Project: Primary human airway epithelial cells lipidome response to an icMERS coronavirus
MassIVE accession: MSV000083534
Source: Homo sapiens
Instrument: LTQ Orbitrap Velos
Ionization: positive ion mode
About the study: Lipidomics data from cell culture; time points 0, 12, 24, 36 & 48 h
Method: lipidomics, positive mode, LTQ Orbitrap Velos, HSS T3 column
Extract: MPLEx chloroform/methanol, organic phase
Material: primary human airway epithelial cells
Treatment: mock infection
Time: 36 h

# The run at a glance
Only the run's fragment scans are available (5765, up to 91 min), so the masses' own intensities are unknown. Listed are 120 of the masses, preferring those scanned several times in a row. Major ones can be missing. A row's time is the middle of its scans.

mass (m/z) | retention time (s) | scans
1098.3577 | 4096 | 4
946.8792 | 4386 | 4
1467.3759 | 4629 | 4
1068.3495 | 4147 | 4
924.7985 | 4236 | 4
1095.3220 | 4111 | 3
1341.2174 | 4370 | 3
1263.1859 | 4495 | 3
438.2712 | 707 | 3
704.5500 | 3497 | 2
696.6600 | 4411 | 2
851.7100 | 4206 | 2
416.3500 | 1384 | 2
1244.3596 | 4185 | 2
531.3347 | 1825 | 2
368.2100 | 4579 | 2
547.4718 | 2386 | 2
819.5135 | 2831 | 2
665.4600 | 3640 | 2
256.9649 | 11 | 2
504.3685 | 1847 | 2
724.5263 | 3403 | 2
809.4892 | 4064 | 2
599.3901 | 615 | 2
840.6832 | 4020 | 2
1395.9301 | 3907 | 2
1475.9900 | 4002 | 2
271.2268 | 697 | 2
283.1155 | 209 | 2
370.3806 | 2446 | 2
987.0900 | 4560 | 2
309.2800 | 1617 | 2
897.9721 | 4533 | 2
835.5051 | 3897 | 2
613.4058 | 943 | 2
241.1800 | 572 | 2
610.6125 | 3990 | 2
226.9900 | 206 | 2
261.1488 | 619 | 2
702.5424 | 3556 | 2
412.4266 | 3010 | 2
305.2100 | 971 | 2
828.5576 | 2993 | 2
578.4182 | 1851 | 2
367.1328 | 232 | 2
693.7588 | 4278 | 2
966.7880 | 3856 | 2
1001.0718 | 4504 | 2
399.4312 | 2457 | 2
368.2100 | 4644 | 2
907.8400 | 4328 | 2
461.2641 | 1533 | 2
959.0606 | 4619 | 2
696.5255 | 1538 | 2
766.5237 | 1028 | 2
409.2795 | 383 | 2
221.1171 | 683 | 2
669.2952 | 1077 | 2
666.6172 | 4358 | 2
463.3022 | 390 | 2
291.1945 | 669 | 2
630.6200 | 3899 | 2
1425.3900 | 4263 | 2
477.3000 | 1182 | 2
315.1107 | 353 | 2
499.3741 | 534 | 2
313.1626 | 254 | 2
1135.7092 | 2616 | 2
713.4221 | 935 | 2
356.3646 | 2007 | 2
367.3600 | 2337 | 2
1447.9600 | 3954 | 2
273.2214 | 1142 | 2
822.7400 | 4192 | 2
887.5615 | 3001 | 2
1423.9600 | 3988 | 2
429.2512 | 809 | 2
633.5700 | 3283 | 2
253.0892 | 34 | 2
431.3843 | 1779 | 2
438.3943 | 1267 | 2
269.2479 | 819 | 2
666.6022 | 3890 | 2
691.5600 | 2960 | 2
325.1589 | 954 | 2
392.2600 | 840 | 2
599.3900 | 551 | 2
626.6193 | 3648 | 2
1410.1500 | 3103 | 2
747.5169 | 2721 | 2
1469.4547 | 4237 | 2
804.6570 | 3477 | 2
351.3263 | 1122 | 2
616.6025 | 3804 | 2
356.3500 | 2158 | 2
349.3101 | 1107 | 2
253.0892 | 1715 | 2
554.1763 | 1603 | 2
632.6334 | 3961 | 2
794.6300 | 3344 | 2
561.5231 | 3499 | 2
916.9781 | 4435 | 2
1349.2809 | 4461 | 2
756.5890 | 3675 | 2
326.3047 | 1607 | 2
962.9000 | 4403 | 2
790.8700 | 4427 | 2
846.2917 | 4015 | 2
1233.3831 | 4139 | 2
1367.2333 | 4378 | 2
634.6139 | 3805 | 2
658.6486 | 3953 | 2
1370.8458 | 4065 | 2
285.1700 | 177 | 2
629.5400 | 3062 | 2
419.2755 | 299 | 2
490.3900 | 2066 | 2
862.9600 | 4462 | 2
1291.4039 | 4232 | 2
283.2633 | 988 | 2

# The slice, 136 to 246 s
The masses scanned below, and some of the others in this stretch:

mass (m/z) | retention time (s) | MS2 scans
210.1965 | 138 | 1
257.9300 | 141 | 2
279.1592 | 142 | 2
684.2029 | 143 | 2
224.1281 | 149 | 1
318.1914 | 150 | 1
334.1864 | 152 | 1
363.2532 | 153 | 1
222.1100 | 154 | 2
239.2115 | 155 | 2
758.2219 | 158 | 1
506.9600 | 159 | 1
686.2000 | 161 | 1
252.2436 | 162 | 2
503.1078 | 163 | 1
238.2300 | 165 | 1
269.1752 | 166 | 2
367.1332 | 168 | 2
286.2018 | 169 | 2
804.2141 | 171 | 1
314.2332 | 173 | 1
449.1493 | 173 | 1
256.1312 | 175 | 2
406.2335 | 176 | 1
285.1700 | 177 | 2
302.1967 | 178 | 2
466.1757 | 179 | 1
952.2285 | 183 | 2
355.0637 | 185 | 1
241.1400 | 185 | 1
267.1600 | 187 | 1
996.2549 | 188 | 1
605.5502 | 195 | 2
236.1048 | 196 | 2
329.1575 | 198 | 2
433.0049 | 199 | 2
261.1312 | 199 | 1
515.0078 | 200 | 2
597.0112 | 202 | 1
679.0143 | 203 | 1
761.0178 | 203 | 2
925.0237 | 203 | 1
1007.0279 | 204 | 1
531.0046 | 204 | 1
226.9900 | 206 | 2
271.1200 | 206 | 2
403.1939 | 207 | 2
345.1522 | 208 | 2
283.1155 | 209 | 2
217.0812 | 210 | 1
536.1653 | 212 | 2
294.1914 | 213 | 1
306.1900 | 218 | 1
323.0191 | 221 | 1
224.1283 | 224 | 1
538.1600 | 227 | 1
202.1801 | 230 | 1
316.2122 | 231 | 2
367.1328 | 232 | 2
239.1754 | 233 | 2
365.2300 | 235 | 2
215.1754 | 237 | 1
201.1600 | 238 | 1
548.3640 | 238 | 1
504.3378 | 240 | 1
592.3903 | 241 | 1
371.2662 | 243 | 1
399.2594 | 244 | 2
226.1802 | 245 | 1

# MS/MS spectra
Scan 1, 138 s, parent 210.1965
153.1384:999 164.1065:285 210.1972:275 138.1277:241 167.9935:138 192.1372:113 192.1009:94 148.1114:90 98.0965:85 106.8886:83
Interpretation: Tentative composition C12H24N3+. The call may need more than this one scan. Estimated probability 0.83.
Peak assignments:
- m/z 98.0965 C6H12N+
- m/z 138.1277 C9H16N+ (loss of C3H8N2)
- m/z 153.1384 C9H17N2+ (loss of C3H7N)
- m/z 210.1972 C12H24N3+ precursor

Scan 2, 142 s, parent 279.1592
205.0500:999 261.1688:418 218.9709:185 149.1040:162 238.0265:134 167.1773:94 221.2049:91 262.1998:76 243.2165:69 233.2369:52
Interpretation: Composition C16H23O4+; not identified further. A better scan would help confirm this. Much of the strong signal is not assigned to this ion.

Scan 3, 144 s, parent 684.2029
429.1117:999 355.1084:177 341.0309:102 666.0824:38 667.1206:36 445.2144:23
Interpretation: Reads as siloxane background ion. A better scan would help confirm this. Estimated probability 0.93.

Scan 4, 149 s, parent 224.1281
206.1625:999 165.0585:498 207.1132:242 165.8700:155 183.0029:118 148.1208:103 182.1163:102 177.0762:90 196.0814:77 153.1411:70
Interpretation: Composition C12H18NO3+; not identified further. A better scan would help confirm this. Much of the strong signal is not assigned to this ion.

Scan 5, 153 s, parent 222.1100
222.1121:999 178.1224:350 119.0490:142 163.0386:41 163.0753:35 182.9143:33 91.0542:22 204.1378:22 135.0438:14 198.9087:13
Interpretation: Likely formula C12H15NO3 ([M+H]+, ion C12H16NO3+). Estimated probability 0.86.
Peak assignments:
- m/z 91.0542 C7H7+
- m/z 119.0490 C8H7O+
- m/z 135.0438 C8H7O2+ (loss of C4H9NO)
- m/z 163.0386 C9H7O3+ (loss of C3H9N)
- m/z 163.0753 C10H11O2+ (loss of C2H5NO)
- m/z 178.1224 C11H16NO+ (loss of CO2)
- m/z 222.1121 C12H16NO3+ precursor

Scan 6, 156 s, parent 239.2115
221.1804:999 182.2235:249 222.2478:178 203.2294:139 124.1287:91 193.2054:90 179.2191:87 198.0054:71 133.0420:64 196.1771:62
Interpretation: Composition C14H27N2O+; not identified further. A better scan would help confirm this. Much of the strong signal is not assigned to this ion.

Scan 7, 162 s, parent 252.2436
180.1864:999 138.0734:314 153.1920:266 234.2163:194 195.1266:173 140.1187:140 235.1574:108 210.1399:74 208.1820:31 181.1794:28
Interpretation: Likely formula C15H29N3 ([M+H]+, ion C15H30N3+). A better scan would help confirm this. Estimated probability 0.91.
Peak assignments:
- m/z 140.1187 C7H14N3+

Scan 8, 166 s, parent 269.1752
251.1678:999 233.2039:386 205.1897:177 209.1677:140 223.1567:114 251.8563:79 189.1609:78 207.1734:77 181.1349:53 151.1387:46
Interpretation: Composition C15H25O4+; not identified further. A better scan would help confirm this.

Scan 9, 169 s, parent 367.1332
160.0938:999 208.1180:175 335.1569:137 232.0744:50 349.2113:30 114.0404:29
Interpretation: Composition C17H23N2O5S+; not identified further. A better scan would help confirm this. Much of the strong signal is not assigned to this ion.

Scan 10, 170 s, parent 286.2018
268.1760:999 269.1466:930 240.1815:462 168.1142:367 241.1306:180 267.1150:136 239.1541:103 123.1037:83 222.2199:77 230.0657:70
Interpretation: Tentative composition C15H28NO4+. A better scan would help confirm this. Much of the strong signal is not assigned to this ion.

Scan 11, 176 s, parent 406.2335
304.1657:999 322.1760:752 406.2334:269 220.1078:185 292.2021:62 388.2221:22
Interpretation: Tentative formulas, best first: C21H32N3O5+ 0.51. The first would be C21H31N3O5 as [M+H]+. Under C21H32N3O5+: fragment formulas: 322.1760 C16H24N3O4+, 304.1657 C16H22N3O3+, 292.2021 C16H26N3O2+, 220.1078 C11H14N3O2+.

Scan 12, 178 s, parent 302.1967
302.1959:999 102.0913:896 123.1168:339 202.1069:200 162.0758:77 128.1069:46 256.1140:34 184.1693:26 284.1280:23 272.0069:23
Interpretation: Tentatively CC1(C)CC(OC(=O)CCC(=O)O)CC(C)(C)N1CCO or a related isomer (C15H27NO5, [M+H]+). Estimated probability 0.51.
Peak assignments:
- m/z 102.0913 C5H12NO+
- m/z 123.1168 C9H15+
- m/z 128.1069 C7H14NO+
- m/z 162.0758 C6H12NO4+
- m/z 202.1069 C9H16NO4+
- m/z 302.1959 C15H28NO5+ precursor

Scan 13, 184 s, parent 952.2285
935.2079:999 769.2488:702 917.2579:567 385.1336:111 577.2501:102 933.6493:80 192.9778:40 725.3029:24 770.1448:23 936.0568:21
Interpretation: Tentative composition C48H42NO20+. A better scan would help confirm this.

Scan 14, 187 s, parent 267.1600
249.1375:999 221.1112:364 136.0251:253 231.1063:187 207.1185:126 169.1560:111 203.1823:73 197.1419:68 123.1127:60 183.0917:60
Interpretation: Tentative composition C15H23O4+. A better scan would help confirm this. Much of the strong signal is not assigned to this ion.

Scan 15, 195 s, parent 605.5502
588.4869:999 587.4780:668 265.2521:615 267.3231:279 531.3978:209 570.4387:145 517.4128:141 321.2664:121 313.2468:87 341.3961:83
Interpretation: Tentative composition C39H73O4+.

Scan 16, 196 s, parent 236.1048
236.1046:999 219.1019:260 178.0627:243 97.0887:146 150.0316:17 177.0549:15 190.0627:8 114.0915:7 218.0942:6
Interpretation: Tentative formulas, best first: C9H19NO4P+ 0.14; C14H15NNaO+ 0.11.

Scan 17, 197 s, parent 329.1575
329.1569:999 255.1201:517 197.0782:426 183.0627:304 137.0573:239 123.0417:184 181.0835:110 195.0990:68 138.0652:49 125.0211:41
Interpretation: Tentative composition C14H26NaO7+. A better scan would help confirm this. Estimated probability 0.66.
Peak assignments:
- m/z 123.0417 C5H8NaO2+
- m/z 125.0211 C4H6NaO3+
- m/z 137.0573 C6H10NaO2+
- m/z 181.0835 C8H14NaO3+
- m/z 183.0627 C7H12NaO4+
- m/z 195.0990 C9H16NaO3+
- m/z 197.0782 C8H14NaO4+
- m/z 255.1201 C11H20NaO5+ (loss of C3H6O2)
- m/z 329.1569 C14H26NaO7+ precursor

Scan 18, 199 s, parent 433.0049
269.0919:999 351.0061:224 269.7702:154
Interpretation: Probably not a sample metabolite as such: salt cluster ion, C10H15O10Na6+. A better scan would help confirm this. Estimated probability 0.85.

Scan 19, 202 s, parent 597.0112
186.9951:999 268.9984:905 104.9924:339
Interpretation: Probably not a sample metabolite as such: salt cluster ion, C14H21O14Na8+. Estimated probability 0.94.

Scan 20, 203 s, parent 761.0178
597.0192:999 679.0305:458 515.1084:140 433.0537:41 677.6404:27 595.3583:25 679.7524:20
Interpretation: Probably not a sample metabolite as such: salt cluster ion, C18H27O18Na10+. A better scan would help confirm this. Estimated probability 0.84.

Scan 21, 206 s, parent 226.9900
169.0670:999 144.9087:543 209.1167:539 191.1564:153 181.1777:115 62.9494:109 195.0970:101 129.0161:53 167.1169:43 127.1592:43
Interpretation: Probably not a sample metabolite as such: salt cluster ion, C4H7O5Na4+. A better scan would help confirm this. Estimated probability 0.95.

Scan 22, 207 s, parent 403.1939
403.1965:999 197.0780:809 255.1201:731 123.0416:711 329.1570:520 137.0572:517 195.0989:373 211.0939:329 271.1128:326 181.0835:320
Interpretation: Likely formula C17H32O9 ([M+Na]+, ion C17H32NaO9+). Estimated probability 0.76.
Peak assignments:
- m/z 123.0416 C5H8NaO2+
- m/z 137.0572 C6H10NaO2+
- m/z 181.0835 C8H14NaO3+
- m/z 195.0989 C9H16NaO3+
- m/z 197.0780 C8H14NaO4+
- m/z 211.0939 C9H16NaO4+
- m/z 255.1201 C11H20NaO5+
- m/z 403.1965 C17H32NaO9+ precursor

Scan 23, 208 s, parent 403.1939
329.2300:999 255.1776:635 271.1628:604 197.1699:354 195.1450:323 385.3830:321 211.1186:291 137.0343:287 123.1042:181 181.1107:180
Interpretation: Tentative composition C17H32NaO9+. A better scan would help confirm this. Much of the strong signal is not assigned to this ion.

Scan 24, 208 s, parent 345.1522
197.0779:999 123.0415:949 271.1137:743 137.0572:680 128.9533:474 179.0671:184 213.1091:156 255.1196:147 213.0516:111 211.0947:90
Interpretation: Precursor loses C5H8O4 to 213.1091. Tentative formulas, best first: C14H26NaO8+ 0.22.

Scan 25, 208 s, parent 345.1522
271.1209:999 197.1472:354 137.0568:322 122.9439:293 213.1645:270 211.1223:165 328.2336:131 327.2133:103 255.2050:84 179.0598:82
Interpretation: Tentative composition C14H26NaO8+. A better scan would help confirm this. Much of the strong signal is not assigned to this ion.

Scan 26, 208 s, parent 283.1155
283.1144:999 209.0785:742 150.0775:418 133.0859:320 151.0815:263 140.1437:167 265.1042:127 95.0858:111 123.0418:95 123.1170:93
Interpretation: Likely formula C12H20O6 ([M+Na]+, ion C12H20NaO6+). Estimated probability 0.76.
Peak assignments:
- m/z 95.0858 C7H11+
- m/z 123.0418 C5H8NaO2+
- m/z 123.1170 C9H15+
- m/z 133.0859 C6H13O3+
- m/z 209.0785 C9H14NaO4+ (loss of C3H6O2)
- m/z 265.1042 C12H18NaO5+ (loss of H2O)
- m/z 283.1144 C12H20NaO6+ precursor
Chance of each structure for C12H20O6 [M+Na]+:
- 0.04 1,2,3-tripropanoylglycerol, CCC(=O)OCC(COC(=O)CC)OC(=O)CC
- 0.04 CC1(C)OCC(C2OC3OC(C)(C)OC3C2O)O1
- 0.03 CC1(C)OCC(C2OC(O)C3OC(C)(C)OC32)O1
- 0.89 none of these

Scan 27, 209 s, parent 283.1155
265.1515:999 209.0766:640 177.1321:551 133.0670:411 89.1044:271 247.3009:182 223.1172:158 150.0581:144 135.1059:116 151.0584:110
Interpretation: Tentative composition C12H20NaO6+. Much of the strong signal is not assigned to this ion.

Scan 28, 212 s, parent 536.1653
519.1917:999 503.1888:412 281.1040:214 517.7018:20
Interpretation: Reads as siloxane background ion. A better scan would help confirm this. Estimated probability 0.93.

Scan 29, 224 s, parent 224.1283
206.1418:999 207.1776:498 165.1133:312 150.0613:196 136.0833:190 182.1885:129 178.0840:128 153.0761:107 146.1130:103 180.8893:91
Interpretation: Composition C12H18NO3+; not identified further. A better scan would help confirm this. Much of the strong signal is not assigned to this ion.

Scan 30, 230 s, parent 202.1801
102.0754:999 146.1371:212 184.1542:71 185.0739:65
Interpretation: Composition C11H24NO2+; not identified further. Much of the strong signal is not assigned to this ion.

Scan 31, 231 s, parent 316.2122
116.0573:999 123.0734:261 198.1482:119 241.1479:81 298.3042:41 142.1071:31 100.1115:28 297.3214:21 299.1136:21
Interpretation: Composition C16H30NO5+; not identified further. A better scan would help confirm this. Much of the strong signal is not assigned to this ion.

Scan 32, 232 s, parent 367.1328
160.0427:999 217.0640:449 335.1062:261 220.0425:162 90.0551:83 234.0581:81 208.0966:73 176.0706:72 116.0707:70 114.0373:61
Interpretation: Tentatively COC(=O)C(NC(=O)Cc1ccccc1)C1NC(C(=O)O)C(C)(C)S1 or a related isomer (C17H22N2O5S, [M+H]+). Estimated probability 0.52.
Peak assignments:
- m/z 90.0551 C3H8NO2+
- m/z 114.0373 C5H8NS+
- m/z 116.0707 C5H10NO2+
- m/z 160.0427 C6H10NO2S+
- m/z 176.0706 C10H10NO2+
- m/z 208.0966 C11H14NO3+
- m/z 220.0425 C11H10NO2S+
- m/z 234.0581 C12H12NO2S+
- m/z 335.1062 C16H19N2O4S+ (loss of CH4O)
Chance of each structure for C17H22N2O5S [M+H]+:
- 0.42 COC(=O)C(NC(=O)Cc1ccccc1)C1NC(C(=O)O)C(C)(C)S1
- 0.58 none of these

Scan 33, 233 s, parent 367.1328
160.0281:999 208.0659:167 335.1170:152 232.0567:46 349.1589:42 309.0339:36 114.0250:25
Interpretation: Composition C17H23N2O5S+; not identified further. A better scan would help confirm this.

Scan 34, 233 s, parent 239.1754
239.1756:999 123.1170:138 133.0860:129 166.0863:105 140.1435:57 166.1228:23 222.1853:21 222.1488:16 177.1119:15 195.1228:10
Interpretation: Tentative composition C13H23N2O2+. Estimated probability 0.51.
Peak assignments:
- m/z 123.1170 C9H15+
- m/z 140.1435 C9H18N+ (loss of C4H5NO2)
- m/z 166.0863 C9H12NO2+ (loss of C4H11N)
- m/z 166.1228 C10H16NO+ (loss of C3H7NO)
- m/z 222.1488 C13H20NO2+ (loss of NH3)
- m/z 239.1756 C13H23N2O2+ precursor
Chance of each structure for C13H22N2O2 [M+H]+:
- 0.18 1-(2,2,6,6-tetramethylpiperidin-4-yl)pyrrolidine-2,5-dione, CC1(C)CC(N2C(=O)CCC2=O)CC(C)(C)N1
- 0.04 1-(2,2,6,6-tetramethylpiperidin-4-yl)pyrrolidine-2,4-dione, CC1(C)CC(N2CC(=O)CC2=O)CC(C)(C)N1
- 0.78 none of these

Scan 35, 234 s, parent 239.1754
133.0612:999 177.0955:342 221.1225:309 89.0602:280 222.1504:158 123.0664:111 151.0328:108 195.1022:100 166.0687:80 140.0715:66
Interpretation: Low-mass fragments fit 140.0715 C7H10NO2+, 89.0602 C4H9O2+. Often a marker: 89.0602 (polyethylene glycol unit); isomers are possible.

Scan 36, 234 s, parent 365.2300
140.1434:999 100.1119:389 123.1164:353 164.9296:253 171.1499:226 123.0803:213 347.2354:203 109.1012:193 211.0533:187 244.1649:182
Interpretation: Low-mass fragments fit 171.1499 C9H19N2O+, 140.1434 C9H18N+, 123.1164 C9H15+, 109.1012 C8H13+, 100.1119 C6H14N+.

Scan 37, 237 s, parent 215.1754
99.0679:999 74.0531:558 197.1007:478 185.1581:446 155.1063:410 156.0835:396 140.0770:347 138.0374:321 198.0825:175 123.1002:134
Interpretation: Tentative composition C11H23N2O2+. Much of the strong signal is not assigned to this ion.

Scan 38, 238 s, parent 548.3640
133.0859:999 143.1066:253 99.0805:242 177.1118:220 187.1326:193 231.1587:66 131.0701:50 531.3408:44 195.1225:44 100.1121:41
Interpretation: Likely formula C24H50O12 ([M+NH4]+, ion C24H54NO12+). Estimated probability 0.82.
Peak assignments:
- m/z 99.0805 C6H11O+
- m/z 131.0701 C6H11O3+
- m/z 133.0859 C6H13O3+
- m/z 143.1066 C8H15O2+
- m/z 177.1118 C8H17O4+
- m/z 187.1326 C10H19O3+
- m/z 195.1225 C8H19O5+
- m/z 231.1587 C12H23O4+
- m/z 531.3408 C24H51O12+ (loss of NH3)

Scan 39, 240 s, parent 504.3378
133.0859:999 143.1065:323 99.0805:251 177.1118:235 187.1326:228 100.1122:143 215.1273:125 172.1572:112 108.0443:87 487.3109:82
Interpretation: Likely formula C22H46O11 ([M+NH4]+, ion C22H50NO11+). Estimated probability 0.88. Class: Organooxygen compounds.
Peak assignments:
- m/z 99.0805 C6H11O+
- m/z 133.0859 C6H13O3+
- m/z 143.1065 C8H15O2+
- m/z 177.1118 C8H17O4+
- m/z 187.1326 C10H19O3+
- m/z 215.1273 C11H19O4+
- m/z 487.3109 C22H47O11+ (loss of NH3)
Chance of each structure for C22H46O11 [M+NH4]+:
- 0.06 CCC(O)COCCOCCOCCOCCOCCOCCOCCOCCOCCO
- 0.06 CCOCCOCCOCCOCCOCCOCCOCCOCCOCCOCCO
- 0.03 CCCCOC(O)COCCOCCOCCOCCOCCOCCOCCOCCO
- 0.85 none of these

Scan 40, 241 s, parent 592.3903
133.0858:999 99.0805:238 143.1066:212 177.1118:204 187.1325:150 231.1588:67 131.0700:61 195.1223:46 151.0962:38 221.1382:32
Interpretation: Tentative composition C26H58NO13+. Estimated probability 0.62.
Peak assignments:
- m/z 99.0805 C6H11O+
- m/z 131.0700 C6H11O3+
- m/z 133.0858 C6H13O3+
- m/z 143.1066 C8H15O2+
- m/z 177.1118 C8H17O4+
- m/z 187.1325 C10H19O3+
- m/z 195.1223 C8H19O5+
- m/z 231.1588 C12H23O4+
Chance of each structure for C26H54O13 [M+NH4]+:
- 0.16 OCCOCCOCCOCCOCCOCCCCOCCOCCOCCOCCOCCOCCO
- 0.84 none of these

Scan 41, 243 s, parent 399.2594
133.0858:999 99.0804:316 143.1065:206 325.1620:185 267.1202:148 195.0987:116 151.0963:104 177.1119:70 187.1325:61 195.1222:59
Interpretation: Tentative formulas, best first: C19H35N4O5+ 0.36.

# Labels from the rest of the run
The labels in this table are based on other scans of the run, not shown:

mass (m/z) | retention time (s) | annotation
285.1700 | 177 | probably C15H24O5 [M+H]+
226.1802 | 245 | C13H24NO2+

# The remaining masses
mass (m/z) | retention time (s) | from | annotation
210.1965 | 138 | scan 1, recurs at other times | tentatively C12H24N3+ (perhaps background, or a peak's tail)
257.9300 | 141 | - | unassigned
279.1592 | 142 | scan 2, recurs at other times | probably C16H23O4+ (the spectrum may be mixed) (perhaps background, or a peak's tail)
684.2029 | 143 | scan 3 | probably a siloxane background ion
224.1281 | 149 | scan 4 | probably C12H18NO3+ (the spectrum may be mixed)
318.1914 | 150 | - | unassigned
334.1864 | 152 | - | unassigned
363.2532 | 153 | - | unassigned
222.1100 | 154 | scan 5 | probably C12H15NO3 [M+H]+
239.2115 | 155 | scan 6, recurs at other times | probably C14H27N2O+ (the spectrum may be mixed) (perhaps background, or a peak's tail)
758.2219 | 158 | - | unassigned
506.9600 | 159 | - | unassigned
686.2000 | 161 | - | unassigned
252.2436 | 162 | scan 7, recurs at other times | probably C15H29N3 [M+H]+ (perhaps background, or a peak's tail)
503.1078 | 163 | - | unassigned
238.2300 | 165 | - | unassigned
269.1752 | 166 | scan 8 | probably C15H25O4+
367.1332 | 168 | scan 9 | probably C17H23N2O5S+ (the spectrum may be mixed)
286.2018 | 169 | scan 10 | tentatively C15H28NO4+ (the spectrum may be mixed)
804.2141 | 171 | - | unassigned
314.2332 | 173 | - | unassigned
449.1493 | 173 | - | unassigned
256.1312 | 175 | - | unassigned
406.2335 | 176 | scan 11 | unassigned
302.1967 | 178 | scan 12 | tentatively CC1(C)CC(OC(=O)CCC(=O)O)CC(C)(C)N1CCO or an isomer, C15H27NO5 [M+H]+, usually a lab contaminant
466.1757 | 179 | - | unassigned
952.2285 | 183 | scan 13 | tentatively C48H42NO20+
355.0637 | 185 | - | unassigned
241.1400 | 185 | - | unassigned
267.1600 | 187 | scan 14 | tentatively C15H23O4+ (the spectrum may be mixed)
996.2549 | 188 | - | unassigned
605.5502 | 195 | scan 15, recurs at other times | tentatively C39H73O4+ (perhaps background, or a peak's tail)
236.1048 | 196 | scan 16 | unassigned
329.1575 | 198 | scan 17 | tentatively C14H26NaO7+
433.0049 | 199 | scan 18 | probably a salt cluster ion
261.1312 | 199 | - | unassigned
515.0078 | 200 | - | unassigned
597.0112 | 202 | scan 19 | probably a salt cluster ion
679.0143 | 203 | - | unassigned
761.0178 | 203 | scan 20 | probably a salt cluster ion
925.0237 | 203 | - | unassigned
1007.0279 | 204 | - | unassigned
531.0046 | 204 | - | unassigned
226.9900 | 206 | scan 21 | probably a salt cluster ion
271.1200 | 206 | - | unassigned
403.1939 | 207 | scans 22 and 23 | probably C17H32O9 [M+Na]+
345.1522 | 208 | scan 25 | tentatively C14H26NaO8+ (the spectrum may be mixed)
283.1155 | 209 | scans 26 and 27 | probably C12H20O6 [M+Na]+
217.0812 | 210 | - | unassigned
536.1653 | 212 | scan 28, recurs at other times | probably a siloxane background ion (perhaps background, or a peak's tail)
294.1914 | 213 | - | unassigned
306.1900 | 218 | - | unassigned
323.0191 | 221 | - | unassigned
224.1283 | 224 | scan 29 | probably C12H18NO3+ (the spectrum may be mixed)
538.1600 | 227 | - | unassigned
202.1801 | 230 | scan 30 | probably C11H24NO2+ (the spectrum may be mixed)
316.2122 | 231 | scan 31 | probably C16H30NO5+ (the spectrum may be mixed)
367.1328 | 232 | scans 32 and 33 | tentatively COC(=O)C(NC(=O)Cc1ccccc1)C1NC(C(=O)O)C(C)(C)S1 or an isomer, C17H22N2O5S [M+H]+
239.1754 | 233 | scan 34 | tentatively C13H23N2O2+
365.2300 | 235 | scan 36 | unassigned
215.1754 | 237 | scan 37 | tentatively C11H23N2O2+ (the spectrum may be mixed)
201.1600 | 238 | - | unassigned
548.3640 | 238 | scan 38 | probably C24H50O12 [M+NH4]+
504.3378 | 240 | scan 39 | probably C22H46O11 [M+NH4]+
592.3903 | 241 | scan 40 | tentatively C26H58NO13+
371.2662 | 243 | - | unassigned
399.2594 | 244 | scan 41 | unassigned